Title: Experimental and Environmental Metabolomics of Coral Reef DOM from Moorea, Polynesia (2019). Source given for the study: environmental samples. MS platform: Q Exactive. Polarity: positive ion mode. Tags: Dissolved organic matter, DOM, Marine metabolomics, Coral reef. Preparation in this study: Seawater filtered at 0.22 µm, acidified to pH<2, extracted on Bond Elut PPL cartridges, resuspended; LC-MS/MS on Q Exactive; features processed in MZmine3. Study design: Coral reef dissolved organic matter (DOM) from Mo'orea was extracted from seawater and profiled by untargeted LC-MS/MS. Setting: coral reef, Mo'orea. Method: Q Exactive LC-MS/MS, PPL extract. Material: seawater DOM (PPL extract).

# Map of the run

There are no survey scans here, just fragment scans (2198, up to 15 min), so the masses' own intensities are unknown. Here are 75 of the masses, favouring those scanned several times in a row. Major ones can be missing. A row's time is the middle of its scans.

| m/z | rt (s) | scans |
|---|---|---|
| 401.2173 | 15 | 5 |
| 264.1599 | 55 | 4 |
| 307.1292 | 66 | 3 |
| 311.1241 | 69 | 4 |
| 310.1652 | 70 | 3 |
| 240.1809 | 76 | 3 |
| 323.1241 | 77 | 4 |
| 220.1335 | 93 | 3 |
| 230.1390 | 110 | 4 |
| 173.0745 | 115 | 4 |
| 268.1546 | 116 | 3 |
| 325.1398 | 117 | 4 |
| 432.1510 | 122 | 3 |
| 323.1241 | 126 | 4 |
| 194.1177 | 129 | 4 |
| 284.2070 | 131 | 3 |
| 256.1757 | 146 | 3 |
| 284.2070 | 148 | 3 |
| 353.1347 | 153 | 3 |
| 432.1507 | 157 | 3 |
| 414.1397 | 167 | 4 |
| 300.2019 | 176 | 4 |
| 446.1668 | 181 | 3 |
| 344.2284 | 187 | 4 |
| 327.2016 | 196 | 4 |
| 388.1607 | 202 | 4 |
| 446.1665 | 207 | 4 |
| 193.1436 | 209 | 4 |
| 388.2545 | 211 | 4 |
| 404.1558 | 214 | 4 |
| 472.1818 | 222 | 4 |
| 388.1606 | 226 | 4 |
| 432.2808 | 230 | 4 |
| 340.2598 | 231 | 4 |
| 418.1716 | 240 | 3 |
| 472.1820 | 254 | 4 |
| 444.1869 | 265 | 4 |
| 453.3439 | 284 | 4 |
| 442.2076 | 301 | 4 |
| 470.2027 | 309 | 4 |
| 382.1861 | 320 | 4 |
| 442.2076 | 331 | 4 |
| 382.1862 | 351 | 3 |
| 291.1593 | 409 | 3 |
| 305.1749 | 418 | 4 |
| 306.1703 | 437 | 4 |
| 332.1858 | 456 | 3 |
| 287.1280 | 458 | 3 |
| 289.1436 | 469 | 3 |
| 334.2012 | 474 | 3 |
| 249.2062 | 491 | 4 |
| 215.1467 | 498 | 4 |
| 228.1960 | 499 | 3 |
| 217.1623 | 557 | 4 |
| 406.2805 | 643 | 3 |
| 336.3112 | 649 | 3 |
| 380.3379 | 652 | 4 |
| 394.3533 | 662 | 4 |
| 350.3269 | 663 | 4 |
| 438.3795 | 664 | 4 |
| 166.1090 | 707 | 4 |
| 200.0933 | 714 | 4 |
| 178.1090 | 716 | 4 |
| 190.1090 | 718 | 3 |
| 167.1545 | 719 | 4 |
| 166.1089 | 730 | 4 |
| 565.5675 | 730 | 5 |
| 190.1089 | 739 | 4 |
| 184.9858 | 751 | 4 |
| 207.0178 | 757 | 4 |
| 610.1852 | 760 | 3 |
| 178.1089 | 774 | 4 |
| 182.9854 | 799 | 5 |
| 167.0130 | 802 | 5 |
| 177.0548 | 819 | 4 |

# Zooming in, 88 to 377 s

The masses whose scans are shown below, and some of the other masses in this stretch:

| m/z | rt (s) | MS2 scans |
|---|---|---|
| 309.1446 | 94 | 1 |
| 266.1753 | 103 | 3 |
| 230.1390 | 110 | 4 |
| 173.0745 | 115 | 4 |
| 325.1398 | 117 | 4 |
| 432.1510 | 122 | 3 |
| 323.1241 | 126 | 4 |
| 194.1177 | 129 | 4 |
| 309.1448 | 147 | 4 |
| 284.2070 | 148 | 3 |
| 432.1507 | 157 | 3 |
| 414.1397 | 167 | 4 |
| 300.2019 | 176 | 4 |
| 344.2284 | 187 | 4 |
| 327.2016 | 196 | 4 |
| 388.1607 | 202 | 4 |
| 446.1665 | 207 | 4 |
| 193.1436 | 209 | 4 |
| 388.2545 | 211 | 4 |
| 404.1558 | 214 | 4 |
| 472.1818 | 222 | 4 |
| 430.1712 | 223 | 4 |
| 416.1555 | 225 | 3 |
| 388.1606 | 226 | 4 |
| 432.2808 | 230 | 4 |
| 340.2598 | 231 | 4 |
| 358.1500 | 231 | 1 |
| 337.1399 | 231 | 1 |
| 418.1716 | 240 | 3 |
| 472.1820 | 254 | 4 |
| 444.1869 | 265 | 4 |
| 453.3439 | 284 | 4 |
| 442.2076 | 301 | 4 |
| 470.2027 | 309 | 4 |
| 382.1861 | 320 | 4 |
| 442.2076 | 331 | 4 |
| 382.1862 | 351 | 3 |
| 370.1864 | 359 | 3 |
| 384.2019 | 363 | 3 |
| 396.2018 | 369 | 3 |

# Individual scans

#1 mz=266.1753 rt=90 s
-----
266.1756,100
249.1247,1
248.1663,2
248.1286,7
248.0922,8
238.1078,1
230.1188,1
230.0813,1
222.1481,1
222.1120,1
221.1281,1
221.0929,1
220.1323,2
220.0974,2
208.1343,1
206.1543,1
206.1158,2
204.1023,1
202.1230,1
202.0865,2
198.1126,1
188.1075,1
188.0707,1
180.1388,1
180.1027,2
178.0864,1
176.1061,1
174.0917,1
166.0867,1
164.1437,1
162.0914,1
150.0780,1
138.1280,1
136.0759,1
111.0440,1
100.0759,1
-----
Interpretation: Ion formula probably C15H24NO3+. A better scan would help confirm this.

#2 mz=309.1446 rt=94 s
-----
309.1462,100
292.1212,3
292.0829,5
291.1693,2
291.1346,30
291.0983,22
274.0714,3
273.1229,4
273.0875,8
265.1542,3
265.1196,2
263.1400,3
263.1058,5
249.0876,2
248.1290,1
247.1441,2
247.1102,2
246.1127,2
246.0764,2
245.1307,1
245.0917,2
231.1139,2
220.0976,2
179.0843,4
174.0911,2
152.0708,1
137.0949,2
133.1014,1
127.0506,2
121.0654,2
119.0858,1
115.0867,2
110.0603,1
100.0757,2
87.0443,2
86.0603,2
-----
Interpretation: The ion is C15H21N2O5+. A better scan would help confirm this.

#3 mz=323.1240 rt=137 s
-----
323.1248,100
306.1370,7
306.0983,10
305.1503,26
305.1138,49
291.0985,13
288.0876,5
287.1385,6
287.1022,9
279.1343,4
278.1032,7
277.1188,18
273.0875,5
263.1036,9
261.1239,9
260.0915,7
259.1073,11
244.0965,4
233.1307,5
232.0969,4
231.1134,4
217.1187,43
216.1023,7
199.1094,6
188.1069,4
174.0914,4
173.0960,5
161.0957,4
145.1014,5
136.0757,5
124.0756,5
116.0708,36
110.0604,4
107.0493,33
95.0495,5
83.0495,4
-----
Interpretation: The ion is C15H19N2O6+.
Fragment ions: 83.0495: C5H7O+; 95.0495: C6H7O+; 107.0493: C7H7O+; 110.0604: C6H8NO+; 116.0708: C5H10NO2+; 124.0756: C7H10NO+ (C8H9NO5 lost); 136.0757: C8H10NO+ (C7H9NO5 lost); 145.1014: C11H13+ (C4H6N2O6 lost); 161.0957: C11H13O+ (C4H6N2O5 lost); 173.0960: C12H13O+ (C3H6N2O5 lost); 174.0914: C11H12NO+ (C4H7NO5 lost); 188.1069: C12H14NO+ (C3H5NO5 lost); 216.1023: C13H14NO2+ (C2H5NO4 lost); 231.1134: C13H15N2O2+ (C2H4O4 lost); 232.0969: C13H14NO3+ (C2H5NO3 lost); 244.0965: C14H14NO3+ (CH5NO3 lost); 259.1073: C14H15N2O3+ (CH2O2 + H2O lost); 260.0915: C14H14NO4+ (CH5NO2 lost); 261.1239: C14H17N2O3+ (CH2O3 lost); 263.1036: C13H15N2O4+ (C2H4O2 lost); 273.0875: C14H13N2O4+; 277.1188: C14H17N2O4+ (CH2O2 lost); 278.1032: C14H16NO5+ (CH3NO lost); 279.1343: C14H19N2O4+ (CO2 lost); 287.1022: C15H15N2O4+ (2 H2O lost); 288.0876: C15H14NO5+ (H2O + NH3 lost); 291.0985: C14H15N2O5+ (CH4O lost); 305.1138: C15H17N2O5+ (H2O lost); 306.0983: C15H16NO6+ (NH3 lost); 323.1248: precursor

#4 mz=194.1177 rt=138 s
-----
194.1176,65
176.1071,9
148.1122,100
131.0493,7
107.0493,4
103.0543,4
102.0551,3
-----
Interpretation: C11H16NO2+; most likely C11H15NO2 as [M+H]+. No structure assigned. Class: Carboxylic acids and derivatives.
Possible structures for C11H15NO2 [M+H]+ (probability): N,N-Dimethyl-phenylalanine, CN(C)C(Cc1ccccc1)C(=O)O, p=35%; none of these, p=65%
Fragment ions: 103.0543: C8H7+ (C3H9NO2 lost); 131.0493: C9H7O+; 148.1122: C10H14N+ (CH2O2 lost); 176.1071: C11H14NO+ (H2O lost); 194.1176: precursor

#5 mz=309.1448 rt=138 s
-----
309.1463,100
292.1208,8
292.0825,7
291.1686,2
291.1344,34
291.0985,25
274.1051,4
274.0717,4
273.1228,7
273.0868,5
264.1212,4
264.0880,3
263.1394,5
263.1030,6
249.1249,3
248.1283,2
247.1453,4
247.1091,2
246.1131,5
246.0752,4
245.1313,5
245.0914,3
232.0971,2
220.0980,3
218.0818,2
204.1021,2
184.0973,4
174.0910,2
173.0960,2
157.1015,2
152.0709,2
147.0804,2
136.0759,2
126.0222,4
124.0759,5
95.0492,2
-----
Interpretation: The ion is C15H21N2O5+.
Fragment ions: 95.0492: C6H7O+; 124.0759: C7H10NO+ (C8H11NO4 lost); 136.0759: C8H10NO+ (C7H11NO4 lost); 147.0804: C10H11O+ (C5H10N2O4 lost); 152.0709: C8H10NO2+ (C7H11NO3 lost); 157.1015: C12H13+ (C3H8N2O5 lost); 173.0960: C12H13O+ (C3H8N2O4 lost); 174.0910: C11H12NO+ (C4H9NO4 lost); 184.0973: C9H14NO3+ (C6H7NO2 lost); 204.1021: C12H14NO2+ (C3H7NO3 lost); 218.0818: C12H12NO3+ (C3H9NO2 lost); 220.0980: C12H14NO3+ (C3H7NO2 lost); 232.0971: C13H14NO3+ (C2H7NO2 lost); 246.1131: C14H16NO3+ (CH5NO2 lost); 247.1453: C14H19N2O2+ (CH2O3 lost); 248.1283: C14H18NO3+ (CH3NO2 lost); 263.1030: C13H15N2O4+ (C2H6O lost); 263.1394: C14H19N2O3+ (CH2O2 lost); 273.1228: C15H17N2O3+ (2 H2O lost); 291.1344: C15H19N2O4+ (H2O lost); 309.1463: precursor

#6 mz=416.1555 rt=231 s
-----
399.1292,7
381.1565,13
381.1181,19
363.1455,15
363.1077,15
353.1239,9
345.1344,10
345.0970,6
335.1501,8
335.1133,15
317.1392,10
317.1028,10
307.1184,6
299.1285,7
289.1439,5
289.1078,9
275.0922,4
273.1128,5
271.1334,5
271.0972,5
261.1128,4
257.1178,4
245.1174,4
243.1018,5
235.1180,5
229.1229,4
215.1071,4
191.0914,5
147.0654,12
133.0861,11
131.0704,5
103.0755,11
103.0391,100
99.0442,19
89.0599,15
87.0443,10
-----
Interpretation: C18H26NO10+; most likely C18H22O10 as [M+NH4]+. No structure assigned.
Fragment ions: 87.0443: C4H7O2+; 89.0599: C4H9O2+; 99.0442: C5H7O2+; 103.0391: C4H7O3+; 103.0755: C5H11O2+; 131.0704: C6H11O3+; 133.0861: C6H13O3+; 147.0654: C6H11O4+; 191.0914: C8H15O5+; 215.1071: C14H15O2+; 229.1229: C15H17O2+ (C3H9NO8 lost); 235.1180: C10H19O6+ (C8H7NO4 lost); 243.1018: C15H15O3+; 245.1174: C15H17O3+ (C3H9NO7 lost); 257.1178: C16H17O3+; 261.1128: C15H17O4+ (C3H9NO6 lost); 271.0972: C16H15O4+; 271.1334: C17H19O3+; 273.1128: C16H17O4+; 275.0922: C15H15O5+; 289.1078: C16H17O5+; 289.1439: C17H21O4+ (CH5NO6 lost); 307.1184: C16H19O6+ (C2H7NO4 lost); 317.1028: C17H17O6+; 335.1133: C17H19O7+; 345.0970: C18H17O7+; 353.1239: C17H21O8+ (CH5NO2 lost); 363.1077: C18H19O8+ (2 H2O + NH3 lost); 381.1181: C18H21O9+ (H2O + NH3 lost); 399.1292: C18H23O10+ (NH3 lost)

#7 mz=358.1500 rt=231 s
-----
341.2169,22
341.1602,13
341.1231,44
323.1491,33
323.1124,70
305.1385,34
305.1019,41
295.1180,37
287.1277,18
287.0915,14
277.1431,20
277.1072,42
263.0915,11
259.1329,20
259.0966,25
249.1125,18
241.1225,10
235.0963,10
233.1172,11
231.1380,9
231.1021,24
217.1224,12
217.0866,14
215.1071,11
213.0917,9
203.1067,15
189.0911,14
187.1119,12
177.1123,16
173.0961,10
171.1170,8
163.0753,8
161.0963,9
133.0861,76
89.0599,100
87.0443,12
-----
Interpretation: C16H24NO8+; most likely C16H20O8 as [M+NH4]+. No structure assigned.
Fragment ions: 87.0443: C4H7O2+; 89.0599: C4H9O2+; 133.0861: C6H13O3+; 161.0963: C11H13O+ (C5H11NO7 lost); 163.0753: C10H11O2+ (C6H13NO6 lost); 171.1170: C13H15+ (C3H9NO8 lost); 173.0961: C12H13O+ (C4H11NO7 lost); 177.1123: C8H17O4+ (C8H7NO4 lost); 187.1119: C13H15O+ (C3H9NO7 lost); 189.0911: C12H13O2+ (C4H11NO6 lost); 203.1067: C13H15O2+ (C3H9NO6 lost); 213.0917: C14H13O2+; 215.1071: C14H15O2+; 217.0866: C13H13O3+; 217.1224: C14H17O2+ (C2H7NO6 lost); 231.1021: C14H15O3+; 231.1380: C15H19O2+ (CH5NO6 lost); 233.1172: C14H17O3+ (C2H7NO5 lost); 235.0963: C13H15O4+ (C3H9NO4 lost); 249.1125: C14H17O4+ (C2H7NO4 lost); 259.0966: C15H15O4+; 263.0915: C14H15O5+; 277.1072: C15H17O5+; 287.0915: C16H15O5+; 295.1180: C15H19O6+ (CH5NO2 lost); 305.1019: C16H17O6+ (2 H2O + NH3 lost); 323.1124: C16H19O7+ (H2O + NH3 lost); 341.1231: C16H21O8+ (NH3 lost)

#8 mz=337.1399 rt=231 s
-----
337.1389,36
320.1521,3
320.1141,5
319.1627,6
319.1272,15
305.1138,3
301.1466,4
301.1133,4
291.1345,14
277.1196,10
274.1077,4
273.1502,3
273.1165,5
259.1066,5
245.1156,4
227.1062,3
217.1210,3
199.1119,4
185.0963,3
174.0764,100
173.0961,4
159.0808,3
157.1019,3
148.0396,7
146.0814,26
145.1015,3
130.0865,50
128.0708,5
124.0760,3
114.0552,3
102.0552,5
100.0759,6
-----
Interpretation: The ion is C16H21N2O6+.
Fragment ions: 100.0759: C5H10NO+; 102.0552: C4H8NO2+; 128.0708: C6H10NO2+; 130.0865: C6H12NO2+; 146.0814: C6H12NO3+ (C10H9NO3 lost); 148.0396: C8H6NO2+ (C8H15NO4 lost); 174.0764: C7H12NO4+ (C9H9NO2 lost); 277.1196: C14H17N2O4+ (C2H4O2 lost); 291.1345: C15H19N2O4+ (CH2O2 lost); 320.1141: C16H18NO6+ (NH3 lost); 337.1389: precursor

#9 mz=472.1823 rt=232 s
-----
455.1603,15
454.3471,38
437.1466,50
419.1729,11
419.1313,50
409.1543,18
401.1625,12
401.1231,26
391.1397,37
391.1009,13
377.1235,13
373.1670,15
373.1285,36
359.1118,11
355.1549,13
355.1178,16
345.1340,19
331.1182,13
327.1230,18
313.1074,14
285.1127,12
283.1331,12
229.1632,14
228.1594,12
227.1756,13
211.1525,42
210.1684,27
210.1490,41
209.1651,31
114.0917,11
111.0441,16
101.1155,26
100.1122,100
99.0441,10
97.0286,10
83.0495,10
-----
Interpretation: The ion is C21H30NO11+.
Fragment ions: 83.0495: C5H7O+; 97.0286: C5H5O2+; 99.0441: C5H7O2+; 111.0441: C6H7O2+; 210.1490: C12H20NO2+; 228.1594: C12H22NO3+; 283.1331: C18H19O3+; 313.1074: C18H17O5+; 327.1230: C19H19O5+; 331.1182: C18H19O6+; 345.1340: C19H21O6+; 355.1178: C20H19O6+; 359.1118: C19H19O7+; 373.1285: C20H21O7+; 377.1235: C19H21O8+; 391.1397: C20H23O8+; 401.1231: C21H21O8+

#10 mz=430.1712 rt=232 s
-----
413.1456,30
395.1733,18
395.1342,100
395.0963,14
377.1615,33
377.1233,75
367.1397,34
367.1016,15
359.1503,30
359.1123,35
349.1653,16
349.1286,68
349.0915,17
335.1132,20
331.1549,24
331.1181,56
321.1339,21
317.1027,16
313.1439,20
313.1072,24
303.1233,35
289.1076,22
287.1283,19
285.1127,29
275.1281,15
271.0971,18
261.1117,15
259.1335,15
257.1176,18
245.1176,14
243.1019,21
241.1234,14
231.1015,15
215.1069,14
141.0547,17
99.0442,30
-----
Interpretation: C19H28NO10+; most likely C19H24O10 as [M+NH4]+. No structure assigned.
Fragment ions: 99.0442: C5H7O2+; 141.0547: C7H9O3+; 215.1069: C14H15O2+; 231.1015: C14H15O3+ (C5H13NO7 lost); 241.1234: C16H17O2+; 245.1176: C15H17O3+ (C4H11NO7 lost); 257.1176: C16H17O3+; 259.1335: C16H19O3+ (C3H9NO7 lost); 261.1117: C15H17O4+ (C4H11NO6 lost); 271.0971: C16H15O4+; 275.1281: C16H19O4+ (C3H9NO6 lost); 285.1127: C17H17O4+; 287.1283: C17H19O4+; 289.1076: C16H17O5+; 303.1233: C17H19O5+; 313.1072: C18H17O5+; 317.1027: C17H17O6+; 321.1339: C17H21O6+ (C2H7NO4 lost); 331.1181: C18H19O6+; 335.1132: C17H19O7+; 349.0915: C17H17O8+; 349.1286: C18H21O7+; 359.1123: C19H19O7+; 367.1016: C17H19O9+; 367.1397: C18H23O8+ (CH5NO2 lost); 377.1233: C19H21O8+ (2 H2O + NH3 lost); 395.1342: C19H23O9+ (H2O + NH3 lost); 413.1456: C19H25O10+ (NH3 lost)

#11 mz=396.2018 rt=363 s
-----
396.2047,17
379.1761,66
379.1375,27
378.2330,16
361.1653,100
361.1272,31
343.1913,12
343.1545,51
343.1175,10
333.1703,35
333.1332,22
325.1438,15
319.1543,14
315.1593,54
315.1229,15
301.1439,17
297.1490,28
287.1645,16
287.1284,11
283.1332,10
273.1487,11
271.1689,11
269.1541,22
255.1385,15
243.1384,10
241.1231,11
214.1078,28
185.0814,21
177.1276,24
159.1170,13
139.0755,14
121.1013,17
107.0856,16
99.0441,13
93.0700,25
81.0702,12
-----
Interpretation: The ion is C20H30NO7+.
Fragment ions: 81.0702: C6H9+; 93.0700: C7H9+; 99.0441: C5H7O2+; 107.0856: C8H11+; 121.1013: C9H13+; 139.0755: C8H11O2+; 159.1170: C12H15+; 177.1276: C12H17O+; 185.0814: C9H13O4+; 214.1078: C10H16NO4+ (C10H14O3 lost); 243.1384: C16H19O2+ (C4H11NO5 lost); 255.1385: C17H19O2+; 269.1541: C18H21O2+; 271.1689: C18H23O2+ (C2H7NO5 lost); 273.1487: C17H21O3+ (C3H9NO4 lost); 283.1332: C18H19O3+; 287.1284: C17H19O4+; 287.1645: C18H23O3+ (C2H7NO4 lost); 297.1490: C19H21O3+; 301.1439: C18H21O4+; 315.1229: C18H19O5+; 315.1593: C19H23O4+; 319.1543: C18H23O5+ (C2H7NO2 lost); 325.1438: C20H21O4+; 333.1332: C18H21O6+; 333.1703: C19H25O5+ (CH5NO2 lost); 343.1545: C20H23O5+ (2 H2O + NH3 lost); 361.1653: C20H25O6+ (H2O + NH3 lost); 379.1761: C20H27O7+ (NH3 lost); 396.2047: precursor

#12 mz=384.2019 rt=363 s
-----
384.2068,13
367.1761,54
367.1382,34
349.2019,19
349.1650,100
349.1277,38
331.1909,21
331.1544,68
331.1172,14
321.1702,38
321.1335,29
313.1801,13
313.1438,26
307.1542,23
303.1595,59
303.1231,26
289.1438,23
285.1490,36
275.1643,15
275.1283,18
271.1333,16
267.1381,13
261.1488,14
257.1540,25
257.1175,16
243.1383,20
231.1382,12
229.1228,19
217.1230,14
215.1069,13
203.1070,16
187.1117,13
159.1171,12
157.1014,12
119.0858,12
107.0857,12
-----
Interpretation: C19H30NO7+; most likely C19H26O7 as [M+NH4]+. No structure assigned.
Fragment ions: 107.0857: C8H11+; 119.0858: C9H11+; 157.1014: C12H13+; 159.1171: C12H15+; 187.1117: C13H15O+ (C6H15NO6 lost); 203.1070: C13H15O2+ (C6H15NO5 lost); 217.1230: C14H17O2+ (C5H13NO5 lost); 231.1382: C15H19O2+ (C4H11NO5 lost); 243.1383: C16H19O2+; 257.1175: C16H17O3+; 257.1540: C17H21O2+; 261.1488: C16H21O3+ (C3H9NO4 lost); 267.1381: C18H19O2+; 271.1333: C17H19O3+; 275.1283: C16H19O4+; 275.1643: C17H23O3+ (C2H7NO4 lost); 285.1490: C18H21O3+; 289.1438: C17H21O4+; 303.1231: C17H19O5+; 303.1595: C18H23O4+; 307.1542: C17H23O5+ (C2H7NO2 lost); 313.1438: C19H21O4+; 321.1335: C17H21O6+; 321.1702: C18H25O5+ (CH5NO2 lost); 331.1544: C19H23O5+ (2 H2O + NH3 lost); 349.1650: C19H25O6+ (H2O + NH3 lost); 367.1761: C19H27O7+ (NH3 lost)

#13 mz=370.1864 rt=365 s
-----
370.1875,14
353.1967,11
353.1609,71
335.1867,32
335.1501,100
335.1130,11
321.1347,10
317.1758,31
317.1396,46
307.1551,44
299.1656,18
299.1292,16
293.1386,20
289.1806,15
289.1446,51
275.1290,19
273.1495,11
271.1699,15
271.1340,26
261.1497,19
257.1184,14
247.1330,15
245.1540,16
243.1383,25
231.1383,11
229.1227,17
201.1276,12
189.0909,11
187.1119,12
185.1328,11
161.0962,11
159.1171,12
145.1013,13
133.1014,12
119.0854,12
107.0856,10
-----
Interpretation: C18H28NO7+; most likely C18H24O7 as [M+NH4]+. No structure assigned.
Fragment ions: 107.0856: C8H11+; 119.0854: C9H11+; 133.1014: C10H13+; 145.1013: C11H13+; 159.1171: C12H15+; 161.0962: C11H13O+; 185.1328: C14H17+ (C4H11NO7 lost); 187.1119: C13H15O+ (C5H13NO6 lost); 189.0909: C12H13O2+ (C6H15NO5 lost); 201.1276: C14H17O+ (C4H11NO6 lost); 229.1227: C15H17O2+; 231.1383: C15H19O2+ (C3H9NO5 lost); 243.1383: C16H19O2+; 245.1540: C16H21O2+ (C2H7NO5 lost); 247.1330: C15H19O3+ (C3H9NO4 lost); 257.1184: C16H17O3+; 261.1497: C16H21O3+ (C2H7NO4 lost); 271.1340: C17H19O3+; 273.1495: C17H21O3+; 275.1290: C16H19O4+; 289.1446: C17H21O4+; 293.1386: C16H21O5+ (C2H7NO2 lost); 307.1551: C17H23O5+ (CH5NO2 lost); 317.1396: C18H21O5+ (2 H2O + NH3 lost); 321.1347: C17H21O6+; 335.1501: C18H23O6+ (H2O + NH3 lost); 353.1609: C18H25O7+ (NH3 lost); 370.1875: precursor

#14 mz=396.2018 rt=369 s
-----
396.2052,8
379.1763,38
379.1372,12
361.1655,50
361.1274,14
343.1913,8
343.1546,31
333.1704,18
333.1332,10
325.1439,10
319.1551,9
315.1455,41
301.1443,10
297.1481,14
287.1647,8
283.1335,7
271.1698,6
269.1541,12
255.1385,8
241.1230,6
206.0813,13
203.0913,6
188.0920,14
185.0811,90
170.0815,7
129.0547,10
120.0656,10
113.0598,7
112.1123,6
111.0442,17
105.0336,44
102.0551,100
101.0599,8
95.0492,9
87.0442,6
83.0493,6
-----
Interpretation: The ion is C20H30NO7+.
Fragment ions: 83.0493: C5H7O+; 87.0442: C4H7O2+; 95.0492: C6H7O+; 101.0599: C5H9O2+; 105.0336: C7H5O+; 111.0442: C6H7O2+; 113.0598: C6H9O2+; 129.0547: C6H9O3+; 170.0815: C8H12NO3+; 185.0811: C9H13O4+; 188.0920: C8H14NO4+; 203.0913: C9H15O5+ (C11H15NO2 lost); 206.0813: C11H12NO3+ (C9H18O4 lost); 255.1385: C17H19O2+; 269.1541: C18H21O2+; 271.1698: C18H23O2+ (C2H7NO5 lost); 283.1335: C18H19O3+; 287.1647: C18H23O3+ (C2H7NO4 lost); 297.1481: C19H21O3+; 301.1443: C18H21O4+; 319.1551: C18H23O5+ (C2H7NO2 lost); 325.1439: C20H21O4+; 333.1332: C18H21O6+; 333.1704: C19H25O5+ (CH5NO2 lost); 343.1546: C20H23O5+ (2 H2O + NH3 lost); 361.1655: C20H25O6+ (H2O + NH3 lost); 379.1763: C20H27O7+ (NH3 lost); 396.2052: precursor

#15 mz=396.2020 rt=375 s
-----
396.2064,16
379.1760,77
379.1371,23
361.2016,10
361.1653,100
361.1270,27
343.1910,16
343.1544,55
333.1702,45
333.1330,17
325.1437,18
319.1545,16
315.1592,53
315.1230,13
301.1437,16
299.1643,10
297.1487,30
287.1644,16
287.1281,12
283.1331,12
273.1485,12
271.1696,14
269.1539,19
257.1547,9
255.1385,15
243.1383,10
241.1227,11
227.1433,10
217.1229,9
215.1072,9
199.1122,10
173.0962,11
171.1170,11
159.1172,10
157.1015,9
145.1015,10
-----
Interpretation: The ion is C20H30NO7+.
Fragment ions: 145.1015: C11H13+; 157.1015: C12H13+; 159.1172: C12H15+; 171.1170: C13H15+; 173.0962: C12H13O+; 199.1122: C14H15O+ (C6H15NO6 lost); 215.1072: C14H15O2+ (C6H15NO5 lost); 217.1229: C14H17O2+ (C6H13NO5 lost); 227.1433: C16H19O+ (C4H11NO6 lost); 243.1383: C16H19O2+ (C4H11NO5 lost); 255.1385: C17H19O2+; 257.1547: C17H21O2+ (C3H9NO5 lost); 269.1539: C18H21O2+; 271.1696: C18H23O2+ (C2H7NO5 lost); 273.1485: C17H21O3+ (C3H9NO4 lost); 283.1331: C18H19O3+; 287.1281: C17H19O4+; 287.1644: C18H23O3+ (C2H7NO4 lost); 297.1487: C19H21O3+; 299.1643: C19H23O3+; 301.1437: C18H21O4+; 315.1230: C18H19O5+; 315.1592: C19H23O4+; 319.1545: C18H23O5+ (C2H7NO2 lost); 325.1437: C20H21O4+; 333.1330: C18H21O6+; 333.1702: C19H25O5+ (CH5NO2 lost); 343.1544: C20H23O5+ (2 H2O + NH3 lost); 361.1653: C20H25O6+ (H2O + NH3 lost); 379.1760: C20H27O7+ (NH3 lost); 396.2064: precursor

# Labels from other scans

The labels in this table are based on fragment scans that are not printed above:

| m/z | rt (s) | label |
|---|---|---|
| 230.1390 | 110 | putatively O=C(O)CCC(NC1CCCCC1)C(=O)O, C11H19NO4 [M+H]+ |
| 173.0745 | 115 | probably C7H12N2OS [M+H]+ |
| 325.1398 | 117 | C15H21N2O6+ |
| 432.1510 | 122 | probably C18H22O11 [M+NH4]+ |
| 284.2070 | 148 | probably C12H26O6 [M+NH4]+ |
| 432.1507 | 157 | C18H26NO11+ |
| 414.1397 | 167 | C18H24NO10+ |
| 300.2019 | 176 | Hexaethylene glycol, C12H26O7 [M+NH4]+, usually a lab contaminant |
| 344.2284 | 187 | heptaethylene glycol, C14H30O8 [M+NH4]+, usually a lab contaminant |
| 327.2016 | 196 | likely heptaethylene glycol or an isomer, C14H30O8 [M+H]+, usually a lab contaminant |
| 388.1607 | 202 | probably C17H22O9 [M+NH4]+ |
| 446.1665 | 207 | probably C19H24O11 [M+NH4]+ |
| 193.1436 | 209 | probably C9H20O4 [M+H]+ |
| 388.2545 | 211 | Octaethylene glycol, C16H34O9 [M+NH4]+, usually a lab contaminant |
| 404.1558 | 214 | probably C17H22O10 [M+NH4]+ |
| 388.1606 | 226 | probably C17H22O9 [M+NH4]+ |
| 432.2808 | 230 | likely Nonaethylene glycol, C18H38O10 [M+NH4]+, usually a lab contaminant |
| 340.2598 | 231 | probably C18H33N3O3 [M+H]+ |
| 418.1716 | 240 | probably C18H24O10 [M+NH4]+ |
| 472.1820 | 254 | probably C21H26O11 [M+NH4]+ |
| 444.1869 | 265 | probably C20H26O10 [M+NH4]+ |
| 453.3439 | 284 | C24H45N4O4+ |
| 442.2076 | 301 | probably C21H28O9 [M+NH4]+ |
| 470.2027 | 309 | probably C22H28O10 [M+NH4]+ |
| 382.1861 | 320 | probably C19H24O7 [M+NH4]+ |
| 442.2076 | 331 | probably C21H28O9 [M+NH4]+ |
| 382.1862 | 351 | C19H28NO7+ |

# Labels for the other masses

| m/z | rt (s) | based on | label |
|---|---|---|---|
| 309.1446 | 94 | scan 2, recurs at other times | probably C15H21N2O5+ (perhaps background, or a peak's tail) |
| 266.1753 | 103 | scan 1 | tentatively C15H24NO3+ |
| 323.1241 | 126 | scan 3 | C15H19N2O6+ |
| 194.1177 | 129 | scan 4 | probably C11H15NO2 [M+H]+ |
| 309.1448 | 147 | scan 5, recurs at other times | C15H21N2O5+ (perhaps background, or a peak's tail) |
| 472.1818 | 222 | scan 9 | C21H30NO11+ |
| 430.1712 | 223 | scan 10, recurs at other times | probably C19H24O10 [M+NH4]+ (perhaps background, or a peak's tail) |
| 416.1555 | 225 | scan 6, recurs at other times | probably C18H22O10 [M+NH4]+ (perhaps background, or a peak's tail) |
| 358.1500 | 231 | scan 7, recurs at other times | probably C16H20O8 [M+NH4]+ (perhaps background, or a peak's tail) |
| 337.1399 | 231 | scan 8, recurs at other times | C16H21N2O6+ (perhaps background, or a peak's tail) |
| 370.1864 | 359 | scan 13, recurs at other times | probably C18H24O7 [M+NH4]+ (perhaps background, or a peak's tail) |
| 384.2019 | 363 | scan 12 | probably C19H26O7 [M+NH4]+ |
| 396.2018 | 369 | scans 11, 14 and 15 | C20H30NO7+ |